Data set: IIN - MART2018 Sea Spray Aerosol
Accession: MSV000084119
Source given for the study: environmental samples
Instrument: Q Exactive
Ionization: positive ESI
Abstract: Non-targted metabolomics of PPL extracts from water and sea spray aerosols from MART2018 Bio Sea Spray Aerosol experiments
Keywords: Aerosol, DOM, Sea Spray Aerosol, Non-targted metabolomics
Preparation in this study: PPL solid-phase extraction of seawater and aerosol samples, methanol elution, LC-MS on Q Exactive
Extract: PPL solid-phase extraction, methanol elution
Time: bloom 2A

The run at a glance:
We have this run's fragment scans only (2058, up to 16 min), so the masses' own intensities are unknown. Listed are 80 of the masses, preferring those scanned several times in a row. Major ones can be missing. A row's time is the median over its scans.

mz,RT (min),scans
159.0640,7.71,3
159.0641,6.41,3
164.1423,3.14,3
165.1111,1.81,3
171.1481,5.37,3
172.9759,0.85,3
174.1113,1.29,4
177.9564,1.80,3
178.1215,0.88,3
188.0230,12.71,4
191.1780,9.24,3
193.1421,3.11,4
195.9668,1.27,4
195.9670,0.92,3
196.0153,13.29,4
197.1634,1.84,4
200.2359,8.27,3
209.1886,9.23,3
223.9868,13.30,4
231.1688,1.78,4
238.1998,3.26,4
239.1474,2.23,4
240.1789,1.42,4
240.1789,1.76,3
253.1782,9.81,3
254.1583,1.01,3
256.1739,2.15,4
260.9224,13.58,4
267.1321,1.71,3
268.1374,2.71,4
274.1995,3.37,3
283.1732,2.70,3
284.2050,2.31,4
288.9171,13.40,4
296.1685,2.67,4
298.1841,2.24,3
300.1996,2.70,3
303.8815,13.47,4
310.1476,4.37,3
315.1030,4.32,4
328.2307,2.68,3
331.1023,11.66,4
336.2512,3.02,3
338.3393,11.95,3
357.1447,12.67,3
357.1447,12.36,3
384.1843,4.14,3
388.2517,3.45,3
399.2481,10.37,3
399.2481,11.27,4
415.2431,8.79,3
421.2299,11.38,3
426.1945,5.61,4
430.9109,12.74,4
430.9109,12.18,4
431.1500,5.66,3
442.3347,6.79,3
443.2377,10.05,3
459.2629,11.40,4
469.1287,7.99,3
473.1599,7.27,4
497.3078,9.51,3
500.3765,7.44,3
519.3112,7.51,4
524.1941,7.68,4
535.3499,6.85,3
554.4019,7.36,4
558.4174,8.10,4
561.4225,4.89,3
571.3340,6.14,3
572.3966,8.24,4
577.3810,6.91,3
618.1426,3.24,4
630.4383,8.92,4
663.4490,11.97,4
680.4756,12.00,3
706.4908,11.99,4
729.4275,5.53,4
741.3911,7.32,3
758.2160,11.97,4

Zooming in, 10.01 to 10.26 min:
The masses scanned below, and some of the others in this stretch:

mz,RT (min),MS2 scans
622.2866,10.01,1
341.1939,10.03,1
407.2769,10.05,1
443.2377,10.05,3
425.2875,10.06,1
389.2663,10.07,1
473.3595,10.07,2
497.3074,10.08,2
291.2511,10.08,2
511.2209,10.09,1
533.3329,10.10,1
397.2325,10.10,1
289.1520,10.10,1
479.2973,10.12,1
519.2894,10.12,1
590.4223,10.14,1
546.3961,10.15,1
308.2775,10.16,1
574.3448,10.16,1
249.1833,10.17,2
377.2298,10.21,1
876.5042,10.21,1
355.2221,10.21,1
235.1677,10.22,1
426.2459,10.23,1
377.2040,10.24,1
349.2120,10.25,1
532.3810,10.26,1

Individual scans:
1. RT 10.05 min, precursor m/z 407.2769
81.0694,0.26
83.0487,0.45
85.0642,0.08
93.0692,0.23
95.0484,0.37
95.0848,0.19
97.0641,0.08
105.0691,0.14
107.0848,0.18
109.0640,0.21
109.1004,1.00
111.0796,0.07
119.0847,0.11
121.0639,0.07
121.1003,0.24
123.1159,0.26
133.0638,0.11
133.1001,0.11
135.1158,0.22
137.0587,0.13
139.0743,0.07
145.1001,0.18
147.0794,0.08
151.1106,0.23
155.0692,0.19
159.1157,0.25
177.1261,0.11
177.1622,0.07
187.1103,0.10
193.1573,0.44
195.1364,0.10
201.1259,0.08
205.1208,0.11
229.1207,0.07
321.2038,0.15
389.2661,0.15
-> Ion formula C24H39O5+; adduct and structure open. Estimated probability 1.00.
Assigned peaks: 389.2661 = C24H37O4+ | 321.2038 = C19H29O4+ | 205.1208 = C13H17O2+ | 201.1259 = C14H17O+ | 195.1364 = C12H19O2+ | 193.1573 = C13H21O+ | 187.1103 = C13H15O+ | 177.1622 = C13H21+ | 177.1261 = C12H17O+ | 159.1157 = C12H15+ | 155.0692 = C8H11O3+ | 151.1106 = C10H15O+ | 147.0794 = C10H11O+ | 145.1001 = C11H13+ | 139.0743 = C8H11O2+ | 137.0587 = C8H9O2+ | 135.1158 = C10H15+ | 133.1001 = C10H13+ | 133.0638 = C9H9O+ | 123.1159 = C9H15+ | 121.1003 = C9H13+ | 121.0639 = C8H9O+ | 119.0847 = C9H11+ | 111.0796 = C7H11O+ | 109.1004 = C8H13+ | 109.0640 = C7H9O+ | 107.0848 = C8H11+ | 105.0691 = C8H9+ | 97.0641 = C6H9O+ | 95.0848 = C7H11+ | 95.0484 = C6H7O+ | 93.0692 = C7H9+ | 85.0642 = C5H9O+ | 83.0487 = C5H7O+ | 81.0694 = C6H9+

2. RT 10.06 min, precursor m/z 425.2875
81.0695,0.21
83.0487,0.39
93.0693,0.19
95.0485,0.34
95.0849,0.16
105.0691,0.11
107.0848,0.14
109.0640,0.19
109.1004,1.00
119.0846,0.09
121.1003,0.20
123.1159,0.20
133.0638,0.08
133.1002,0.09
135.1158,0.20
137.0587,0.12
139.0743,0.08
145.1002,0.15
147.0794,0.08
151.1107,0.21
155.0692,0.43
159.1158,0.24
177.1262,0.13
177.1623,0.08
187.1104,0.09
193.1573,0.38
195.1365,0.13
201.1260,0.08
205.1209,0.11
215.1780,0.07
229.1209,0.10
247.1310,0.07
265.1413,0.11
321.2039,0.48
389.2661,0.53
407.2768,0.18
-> Ion formula C24H41O6+; adduct and structure open. Estimated probability 1.00.
Assigned peaks: 407.2768 = C24H39O5+ | 389.2661 = C24H37O4+ | 321.2039 = C19H29O4+ | 265.1413 = C15H21O4+ | 229.1209 = C15H17O2+ | 215.1780 = C16H23+ | 205.1209 = C13H17O2+ | 201.1260 = C14H17O+ | 195.1365 = C12H19O2+ | 193.1573 = C13H21O+ | 187.1104 = C13H15O+ | 177.1623 = C13H21+ | 177.1262 = C12H17O+ | 159.1158 = C12H15+ | 155.0692 = C8H11O3+ | 151.1107 = C10H15O+ | 147.0794 = C10H11O+ | 145.1002 = C11H13+ | 139.0743 = C8H11O2+ | 137.0587 = C8H9O2+ | 135.1158 = C10H15+ | 133.1002 = C10H13+ | 133.0638 = C9H9O+ | 123.1159 = C9H15+ | 121.1003 = C9H13+ | 119.0846 = C9H11+ | 109.1004 = C8H13+ | 109.0640 = C7H9O+ | 107.0848 = C8H11+ | 105.0691 = C8H9+ | 95.0849 = C7H11+ | 95.0485 = C6H7O+ | 93.0693 = C7H9+ | 83.0487 = C5H7O+ | 81.0695 = C6H9+

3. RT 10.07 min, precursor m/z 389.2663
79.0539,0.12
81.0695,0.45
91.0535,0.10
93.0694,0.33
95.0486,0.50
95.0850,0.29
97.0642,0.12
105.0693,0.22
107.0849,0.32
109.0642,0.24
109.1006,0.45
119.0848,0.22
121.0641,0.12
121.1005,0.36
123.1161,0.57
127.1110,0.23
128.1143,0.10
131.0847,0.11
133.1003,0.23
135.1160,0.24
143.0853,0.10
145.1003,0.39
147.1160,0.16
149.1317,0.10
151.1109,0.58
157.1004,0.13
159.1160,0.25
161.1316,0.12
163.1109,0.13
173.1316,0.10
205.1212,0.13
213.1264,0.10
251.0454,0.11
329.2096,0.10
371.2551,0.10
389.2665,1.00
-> Ion formula C24H37O4+; adduct and structure open. Estimated probability 1.00.
Assigned peaks: 389.2665 = C24H37O4+ (precursor) | 371.2551 = C24H35O3+ | 329.2096 = C21H29O3+ | 213.1264 = C15H17O+ | 205.1212 = C13H17O2+ | 173.1316 = C13H17+ | 163.1109 = C11H15O+ | 161.1316 = C12H17+ | 159.1160 = C12H15+ | 157.1004 = C12H13+ | 151.1109 = C10H15O+ | 149.1317 = C11H17+ | 147.1160 = C11H15+ | 145.1003 = C11H13+ | 143.0853 = C11H11+ | 135.1160 = C10H15+ | 133.1003 = C10H13+ | 131.0847 = C10H11+ | 127.1110 = C8H15O+ | 123.1161 = C9H15+ | 121.1005 = C9H13+ | 121.0641 = C8H9O+ | 119.0848 = C9H11+ | 109.1006 = C8H13+ | 109.0642 = C7H9O+ | 107.0849 = C8H11+ | 105.0693 = C8H9+ | 97.0642 = C6H9O+ | 95.0850 = C7H11+ | 95.0486 = C6H7O+ | 93.0694 = C7H9+ | 91.0535 = C7H7+ | 81.0695 = C6H9+ | 79.0539 = C6H7+

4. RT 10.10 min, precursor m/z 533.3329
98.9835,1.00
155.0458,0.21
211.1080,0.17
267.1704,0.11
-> Ion formula C24H55O8P2+; adduct and structure open. Estimated probability 0.99.
Assigned peaks: 267.1704 = C12H28O4P+ | 211.1080 = C8H20O4P+ | 155.0458 = C4H12O4P+ | 98.9835 = H4O4P+

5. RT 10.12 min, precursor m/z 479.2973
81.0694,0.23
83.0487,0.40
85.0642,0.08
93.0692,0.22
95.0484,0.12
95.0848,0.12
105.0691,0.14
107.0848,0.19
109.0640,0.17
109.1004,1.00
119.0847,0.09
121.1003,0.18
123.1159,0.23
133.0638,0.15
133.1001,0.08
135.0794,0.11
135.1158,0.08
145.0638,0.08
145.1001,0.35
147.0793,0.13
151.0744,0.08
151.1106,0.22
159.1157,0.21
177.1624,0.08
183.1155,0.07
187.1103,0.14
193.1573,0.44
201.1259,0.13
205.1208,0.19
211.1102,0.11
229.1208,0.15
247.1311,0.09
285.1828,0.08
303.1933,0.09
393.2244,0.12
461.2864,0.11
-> Ion formula C27H43O7+; adduct and structure open. Estimated probability 1.00.
Assigned peaks: 461.2864 = C27H41O6+ | 393.2244 = C22H33O6+ | 303.1933 = C19H27O3+ | 285.1828 = C19H25O2+ | 247.1311 = C15H19O3+ | 229.1208 = C15H17O2+ | 211.1102 = C15H15O+ | 205.1208 = C13H17O2+ | 201.1259 = C14H17O+ | 193.1573 = C13H21O+ | 187.1103 = C13H15O+ | 183.1155 = C14H15+ | 177.1624 = C13H21+ | 159.1157 = C12H15+ | 151.1106 = C10H15O+ | 151.0744 = C9H11O2+ | 147.0793 = C10H11O+ | 145.1001 = C11H13+ | 145.0638 = C10H9O+ | 135.1158 = C10H15+ | 135.0794 = C9H11O+ | 133.1001 = C10H13+ | 133.0638 = C9H9O+ | 123.1159 = C9H15+ | 121.1003 = C9H13+ | 119.0847 = C9H11+ | 109.1004 = C8H13+ | 109.0640 = C7H9O+ | 107.0848 = C8H11+ | 105.0691 = C8H9+ | 95.0848 = C7H11+ | 95.0484 = C6H7O+ | 93.0692 = C7H9+ | 85.0642 = C5H9O+ | 83.0487 = C5H7O+ | 81.0694 = C6H9+

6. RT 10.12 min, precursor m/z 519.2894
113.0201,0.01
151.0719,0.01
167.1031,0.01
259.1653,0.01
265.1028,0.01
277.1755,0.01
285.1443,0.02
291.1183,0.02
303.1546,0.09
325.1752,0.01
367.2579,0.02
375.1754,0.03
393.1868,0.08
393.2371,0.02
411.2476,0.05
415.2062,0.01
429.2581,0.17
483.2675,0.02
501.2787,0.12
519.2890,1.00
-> C27H44NaO8+; most likely C27H44O8 as [M+Na]+. No structure assigned. Estimated probability 0.98.
Assigned peaks: 519.2890 = C27H44NaO8+ (precursor) | 501.2787 = C27H42NaO7+ | 429.2581 = C24H38NaO5+ | 415.2062 = C22H32NaO6+ | 411.2476 = C24H36NaO4+ | 393.1868 = C19H30NaO7+ | 375.1754 = C19H28NaO6+ | 367.2579 = C23H36NaO2+ | 325.1752 = C19H26NaO3+ | 303.1546 = C16H24NaO4+ | 291.1183 = C14H20NaO5+ | 285.1443 = C16H22NaO3+ | 277.1755 = C15H26NaO3+ | 265.1028 = C12H18NaO5+ | 259.1653 = C15H24NaO2+ | 151.0719 = C7H12NaO2+ | 113.0201 = C3H6NaO3+

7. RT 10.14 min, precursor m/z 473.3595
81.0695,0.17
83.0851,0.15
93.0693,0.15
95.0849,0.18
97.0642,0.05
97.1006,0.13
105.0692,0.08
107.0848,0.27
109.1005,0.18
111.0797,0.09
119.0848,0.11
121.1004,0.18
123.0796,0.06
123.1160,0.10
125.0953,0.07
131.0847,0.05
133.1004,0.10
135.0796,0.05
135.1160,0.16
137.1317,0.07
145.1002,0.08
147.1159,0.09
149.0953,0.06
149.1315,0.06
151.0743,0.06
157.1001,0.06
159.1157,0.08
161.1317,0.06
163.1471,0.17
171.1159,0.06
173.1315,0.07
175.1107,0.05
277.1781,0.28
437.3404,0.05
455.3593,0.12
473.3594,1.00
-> Ion formula C30H49O4+; adduct and structure open. Estimated probability 1.00.
Assigned peaks: 473.3594 = C30H49O4+ (precursor) | 277.1781 = C17H25O3+ | 175.1107 = C12H15O+ | 173.1315 = C13H17+ | 171.1159 = C13H15+ | 163.1471 = C12H19+ | 161.1317 = C12H17+ | 159.1157 = C12H15+ | 157.1001 = C12H13+ | 151.0743 = C9H11O2+ | 149.1315 = C11H17+ | 149.0953 = C10H13O+ | 147.1159 = C11H15+ | 145.1002 = C11H13+ | 137.1317 = C10H17+ | 135.1160 = C10H15+ | 135.0796 = C9H11O+ | 133.1004 = C10H13+ | 131.0847 = C10H11+ | 125.0953 = C8H13O+ | 123.1160 = C9H15+ | 123.0796 = C8H11O+ | 121.1004 = C9H13+ | 119.0848 = C9H11+ | 111.0797 = C7H11O+ | 109.1005 = C8H13+ | 107.0848 = C8H11+ | 105.0692 = C8H9+ | 97.1006 = C7H13+ | 97.0642 = C6H9O+ | 95.0849 = C7H11+ | 93.0693 = C7H9+ | 83.0851 = C6H11+ | 81.0695 = C6H9+

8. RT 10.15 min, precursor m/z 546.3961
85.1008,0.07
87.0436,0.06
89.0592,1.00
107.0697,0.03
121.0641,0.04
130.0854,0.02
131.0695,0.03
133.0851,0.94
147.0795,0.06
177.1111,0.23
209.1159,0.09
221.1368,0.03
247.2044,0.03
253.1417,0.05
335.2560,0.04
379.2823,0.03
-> C29H56NO8+; most likely C29H52O8 as [M+NH4]+. No structure assigned. Estimated probability 0.98. Class: Benzene and substituted derivatives.
Assigned peaks: 253.1417 = C14H21O4+ | 209.1159 = C12H17O3+ | 147.0795 = C10H11O+ | 87.0436 = C4H7O2+ | 85.1008 = C6H13+
Chance of each structure for C29H52O8 [M+NH4]+: 0.31 CCCCCCC(C)(C)c1ccc(OCCOCCOCCOCCOCCOCCOCCO)cc1 | 0.23 CCCCCCCCCc1ccc(OCCOCCOCCOCCOCCOCCOCCO)cc1 | 0.46 other

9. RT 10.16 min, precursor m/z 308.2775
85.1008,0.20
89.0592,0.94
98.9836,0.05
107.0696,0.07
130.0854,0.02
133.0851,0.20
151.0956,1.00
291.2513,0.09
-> Tentatively 2-[2-(2-decoxyethoxy)ethoxy]ethanol, CCCCCCCCCCOCCOCCOCCO or a related isomer (C16H34O4, [M+NH4]+). Estimated probability 0.56. Class: Organooxygen compounds.
Assigned peaks: 291.2513 = C16H35O4+ | 151.0956 = C6H15O4+ | 107.0696 = C4H11O3+ | 85.1008 = C6H13+

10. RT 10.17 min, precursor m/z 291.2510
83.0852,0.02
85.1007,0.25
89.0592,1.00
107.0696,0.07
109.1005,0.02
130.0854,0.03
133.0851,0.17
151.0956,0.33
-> Appears at about the same time as scan 9, and together they fit one molecule, C16H34O4, as [M+NH4]+ there and [M+H]+ here. So this ion is probably C16H35O4+.
Assigned peaks: 151.0956 = C6H15O4+ | 107.0696 = C4H11O3+ | 85.1007 = C6H13+

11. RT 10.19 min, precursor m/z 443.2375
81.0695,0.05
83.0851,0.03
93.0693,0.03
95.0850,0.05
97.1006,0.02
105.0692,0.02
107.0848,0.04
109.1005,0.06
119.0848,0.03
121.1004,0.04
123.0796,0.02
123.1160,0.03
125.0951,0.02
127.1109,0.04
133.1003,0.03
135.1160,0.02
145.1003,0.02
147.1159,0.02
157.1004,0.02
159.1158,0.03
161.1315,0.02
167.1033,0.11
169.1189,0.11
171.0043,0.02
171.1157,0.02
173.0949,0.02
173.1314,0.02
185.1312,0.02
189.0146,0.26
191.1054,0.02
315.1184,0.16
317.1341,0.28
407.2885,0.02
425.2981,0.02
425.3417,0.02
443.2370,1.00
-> C24H36NaO6+; most likely C24H36O6 as [M+Na]+. No structure assigned. Estimated probability 0.99.
Assigned peaks: 443.2370 = C24H36NaO6+ (precursor) | 317.1341 = C16H22NaO5+ | 315.1184 = C16H20NaO5+ | 191.1054 = C12H15O2+ | 189.0146 = C8H6NaO4+ | 185.1312 = C14H17+ | 173.1314 = C13H17+ | 173.0949 = C12H13O+ | 171.1157 = C13H15+ | 169.1189 = C8H18NaO2+ | 167.1033 = C8H16NaO2+ | 161.1315 = C12H17+ | 159.1158 = C12H15+ | 157.1004 = C12H13+ | 147.1159 = C11H15+ | 145.1003 = C11H13+ | 135.1160 = C10H15+ | 133.1003 = C10H13+ | 127.1109 = C8H15O+ | 125.0951 = C8H13O+ | 123.1160 = C9H15+ | 123.0796 = C8H11O+ | 121.1004 = C9H13+ | 119.0848 = C9H11+ | 109.1005 = C8H13+ | 107.0848 = C8H11+ | 105.0692 = C8H9+ | 97.1006 = C7H13+ | 95.0850 = C7H11+ | 93.0693 = C7H9+ | 83.0851 = C6H11+ | 81.0695 = C6H9+

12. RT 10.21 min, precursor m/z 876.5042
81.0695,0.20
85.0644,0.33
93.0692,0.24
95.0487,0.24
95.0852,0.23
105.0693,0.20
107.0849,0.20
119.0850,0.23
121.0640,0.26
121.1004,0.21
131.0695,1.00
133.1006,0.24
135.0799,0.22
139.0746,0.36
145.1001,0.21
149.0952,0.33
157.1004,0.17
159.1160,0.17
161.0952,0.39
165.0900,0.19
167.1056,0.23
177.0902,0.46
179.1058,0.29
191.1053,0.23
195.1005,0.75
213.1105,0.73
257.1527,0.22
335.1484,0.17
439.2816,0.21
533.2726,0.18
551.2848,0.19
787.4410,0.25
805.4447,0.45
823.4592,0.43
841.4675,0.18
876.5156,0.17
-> Tentatively CC1=CC(C)CC2(C)CCC(O2)C23CCC(C)(CC(O2)C2OC(C)(CC2=O)C2OC4(CCCC(O4)C(C)C(=O)OC4CC(C5(O)OCCC(C)C5O)OC4C=C1)CCC2O)O3 or a related isomer (C47H70O14, [M+NH4]+). Estimated probability 0.51.
Assigned peaks: 841.4675 = C47H69O13+ | 823.4592 = C47H67O12+ | 805.4447 = C47H65O11+ | 551.2848 = C32H41NO7+• | 533.2726 = C29H41O9+ | 439.2816 = C28H39O4+ | 335.1484 = C21H21NO3+• | 257.1527 = C17H21O2+ | 213.1105 = C11H17O4+ | 195.1005 = C11H15O3+ | 191.1053 = C12H15O2+ | 179.1058 = C11H15O2+ | 177.0902 = C11H13O2+ | 167.1056 = C10H15O2+ | 165.0900 = C10H13O2+ | 161.0952 = C11H13O+ | 159.1160 = C12H15+ | 157.1004 = C12H13+ | 149.0952 = C10H13O+ | 145.1001 = C11H13+ | 139.0746 = C8H11O2+ | 135.0799 = C9H11O+ | 133.1006 = C10H13+ | 131.0695 = C6H11O3+ | 121.1004 = C9H13+ | 121.0640 = C8H9O+ | 119.0850 = C9H11+ | 107.0849 = C8H11+ | 105.0693 = C8H9+ | 95.0852 = C7H11+ | 95.0487 = C6H7O+ | 93.0692 = C7H9+ | 85.0644 = C5H9O+ | 81.0695 = C6H9+

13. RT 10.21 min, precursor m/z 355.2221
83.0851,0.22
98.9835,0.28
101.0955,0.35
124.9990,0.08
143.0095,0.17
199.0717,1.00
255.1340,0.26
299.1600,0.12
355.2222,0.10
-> C16H36O6P+; most likely C16H35O6P as [M+H]+. No structure assigned. Estimated probability 0.99.
Assigned peaks: 355.2222 = C16H36O6P+ (precursor) | 299.1600 = C12H28O6P+ | 255.1340 = C10H24O5P+ | 199.0717 = C6H16O5P+ | 143.0095 = C2H8O5P+ | 124.9990 = C2H6O4P+ | 101.0955 = C6H13O+ | 98.9835 = H4O4P+ | 83.0851 = C6H11+
Chance of each structure for C16H35O6P [M+H]+: 0.22 CCCCOCCOP(=O)(OCCCC)OCCOCCCC (in silico) | 0.78 other

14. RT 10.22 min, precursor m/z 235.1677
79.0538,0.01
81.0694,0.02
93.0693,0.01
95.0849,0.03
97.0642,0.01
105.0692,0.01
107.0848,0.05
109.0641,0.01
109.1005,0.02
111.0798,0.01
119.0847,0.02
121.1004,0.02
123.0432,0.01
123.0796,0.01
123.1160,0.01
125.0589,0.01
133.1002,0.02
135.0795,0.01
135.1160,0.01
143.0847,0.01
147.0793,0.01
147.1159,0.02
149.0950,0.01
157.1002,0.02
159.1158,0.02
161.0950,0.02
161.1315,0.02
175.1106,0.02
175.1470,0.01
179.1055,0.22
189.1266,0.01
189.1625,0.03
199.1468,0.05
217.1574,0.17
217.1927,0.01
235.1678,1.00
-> [M+H]+ of C15H22O2: Valerenic acid, CC(=CC1CCC(C)C2CCC(C)=C12)C(=O)O. Estimated probability 1.00.
Assigned peaks: 235.1678 = C15H23O2+ (precursor) | 217.1574 = C15H21O+ | 199.1468 = C15H19+ | 189.1625 = C14H21+ | 179.1055 = C11H15O2+ | 175.1470 = C13H19+ | 175.1106 = C12H15O+ | 161.1315 = C12H17+ | 161.0950 = C11H13O+ | 159.1158 = C12H15+ | 157.1002 = C12H13+ | 149.0950 = C10H13O+ | 147.1159 = C11H15+ | 135.1160 = C10H15+ | 133.1002 = C10H13+ | 125.0589 = C7H9O2+ | 123.1160 = C9H15+ | 123.0796 = C8H11O+ | 123.0432 = C7H7O2+ | 121.1004 = C9H13+ | 119.0847 = C9H11+ | 109.1005 = C8H13+ | 109.0641 = C7H9O+ | 107.0848 = C8H11+ | 105.0692 = C8H9+ | 95.0849 = C7H11+ | 93.0693 = C7H9+ | 81.0694 = C6H9+
Chance of each structure for C15H22O2 [M+H]+: 1.00 Valerenic acid, CC(=CC1CCC(C)C2CCC(C)=C12)C(=O)O | 0.00 other

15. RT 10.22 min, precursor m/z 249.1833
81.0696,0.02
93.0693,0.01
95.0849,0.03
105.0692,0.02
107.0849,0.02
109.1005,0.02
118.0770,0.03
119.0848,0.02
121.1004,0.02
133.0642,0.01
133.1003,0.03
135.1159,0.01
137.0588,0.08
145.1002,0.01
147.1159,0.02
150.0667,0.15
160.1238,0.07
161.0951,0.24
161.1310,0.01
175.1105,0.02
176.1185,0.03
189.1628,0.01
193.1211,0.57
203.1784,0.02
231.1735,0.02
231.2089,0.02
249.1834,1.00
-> Ion formula C16H25O2+; adduct and structure open. Estimated probability 0.99.
Assigned peaks: 249.1834 = C16H25O2+ (precursor) | 193.1211 = C12H17O2+ | 161.0951 = C11H13O+ | 160.1238 = C12H16+• | 150.0667 = C9H10O2+• | 137.0588 = C8H9O2+ | 133.1003 = C10H13+ | 95.0849 = C7H11+

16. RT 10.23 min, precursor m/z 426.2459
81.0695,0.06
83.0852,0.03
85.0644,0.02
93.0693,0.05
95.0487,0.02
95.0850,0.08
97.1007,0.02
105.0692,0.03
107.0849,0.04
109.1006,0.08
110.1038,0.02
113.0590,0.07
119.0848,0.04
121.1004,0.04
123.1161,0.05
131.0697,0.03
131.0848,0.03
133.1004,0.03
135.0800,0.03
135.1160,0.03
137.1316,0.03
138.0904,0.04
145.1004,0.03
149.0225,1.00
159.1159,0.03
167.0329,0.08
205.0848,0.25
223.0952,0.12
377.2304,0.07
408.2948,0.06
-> C22H36NO7+; most likely C22H32O7 as [M+NH4]+. No structure assigned. Estimated probability 0.79.
Assigned peaks: 223.0952 = C12H15O4+ | 205.0848 = C12H13O3+ | 167.0329 = C8H7O4+ | 149.0225 = C8H5O3+ | 123.1161 = C9H15+ | 121.1004 = C9H13+ | 113.0590 = C6H9O2+ | 109.1006 = C8H13+ | 107.0849 = C8H11+ | 95.0850 = C7H11+ | 93.0693 = C7H9+ | 81.0695 = C6H9+

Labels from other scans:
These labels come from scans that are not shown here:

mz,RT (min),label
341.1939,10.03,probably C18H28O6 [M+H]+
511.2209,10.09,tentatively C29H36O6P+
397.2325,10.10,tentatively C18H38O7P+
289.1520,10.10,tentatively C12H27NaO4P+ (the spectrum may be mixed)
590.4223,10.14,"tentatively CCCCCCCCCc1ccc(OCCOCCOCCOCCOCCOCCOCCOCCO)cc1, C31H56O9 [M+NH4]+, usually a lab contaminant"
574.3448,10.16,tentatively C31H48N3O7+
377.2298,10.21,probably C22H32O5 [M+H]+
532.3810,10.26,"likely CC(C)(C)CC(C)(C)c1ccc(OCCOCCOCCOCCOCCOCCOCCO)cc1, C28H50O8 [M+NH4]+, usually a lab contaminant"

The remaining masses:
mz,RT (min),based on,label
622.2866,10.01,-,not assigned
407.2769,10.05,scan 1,C24H39O5+
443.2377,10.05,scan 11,probably C24H36O6 [M+Na]+
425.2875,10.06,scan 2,C24H41O6+
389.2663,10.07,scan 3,C24H37O4+
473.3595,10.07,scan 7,C30H49O4+
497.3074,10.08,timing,probably [M+H]+ of the molecule that gives 519.2894 (C27H44O8)
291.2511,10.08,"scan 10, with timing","probably [M+H]+ of the molecule that gives 308.2775 (tentatively 2-[2-(2-decoxyethoxy)ethoxy]ethanol or an isomer), usually a lab contaminant"
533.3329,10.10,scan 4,C24H55O8P2+
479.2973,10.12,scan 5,C27H43O7+
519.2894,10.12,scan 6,probably C27H44O8 [M+Na]+
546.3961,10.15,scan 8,"probably C29H52O8 [M+NH4]+, in a PEG-type series, so probably a contaminant"
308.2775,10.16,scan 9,"tentatively 2-[2-(2-decoxyethoxy)ethoxy]ethanol or an isomer, C16H34O4 [M+NH4]+, usually a lab contaminant"
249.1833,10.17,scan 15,C16H25O2+
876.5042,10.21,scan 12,"tentatively CC1=CC(C)CC2(C)CCC(O2)C23CCC(C)(CC(O2)C2OC(C)(CC2=O)C2OC4(CCCC(O4)C(C)C(=O)OC4CC(C5(O)OCCC(C)C5O)OC4C=C1)CCC2O)O3 or an isomer, C47H70O14 [M+NH4]+"
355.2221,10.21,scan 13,probably C16H35O6P [M+H]+
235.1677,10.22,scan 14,"Valerenic acid, C15H22O2 [M+H]+"
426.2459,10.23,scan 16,probably C22H32O7 [M+NH4]+
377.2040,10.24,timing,probably [M+Na]+ of the molecule that gives 355.2221 (C16H35O6P)
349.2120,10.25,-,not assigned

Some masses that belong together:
- At 10.12 min, 2 masses probably come from one molecule, C27H44O8: 519.2894 [M+Na]+ and 497.3074 [M+H]+.
- At 10.16 min, 2 masses probably come from one molecule, tentatively 2-[2-(2-decoxyethoxy)ethoxy]ethanol or an isomer (C16H34O4), usually a lab contaminant: 308.2775 [M+NH4]+ and 291.2511 [M+H]+.
- At 10.21 min, 2 masses probably come from one molecule, C16H35O6P: 355.2221 [M+H]+ and 377.2040 [M+Na]+.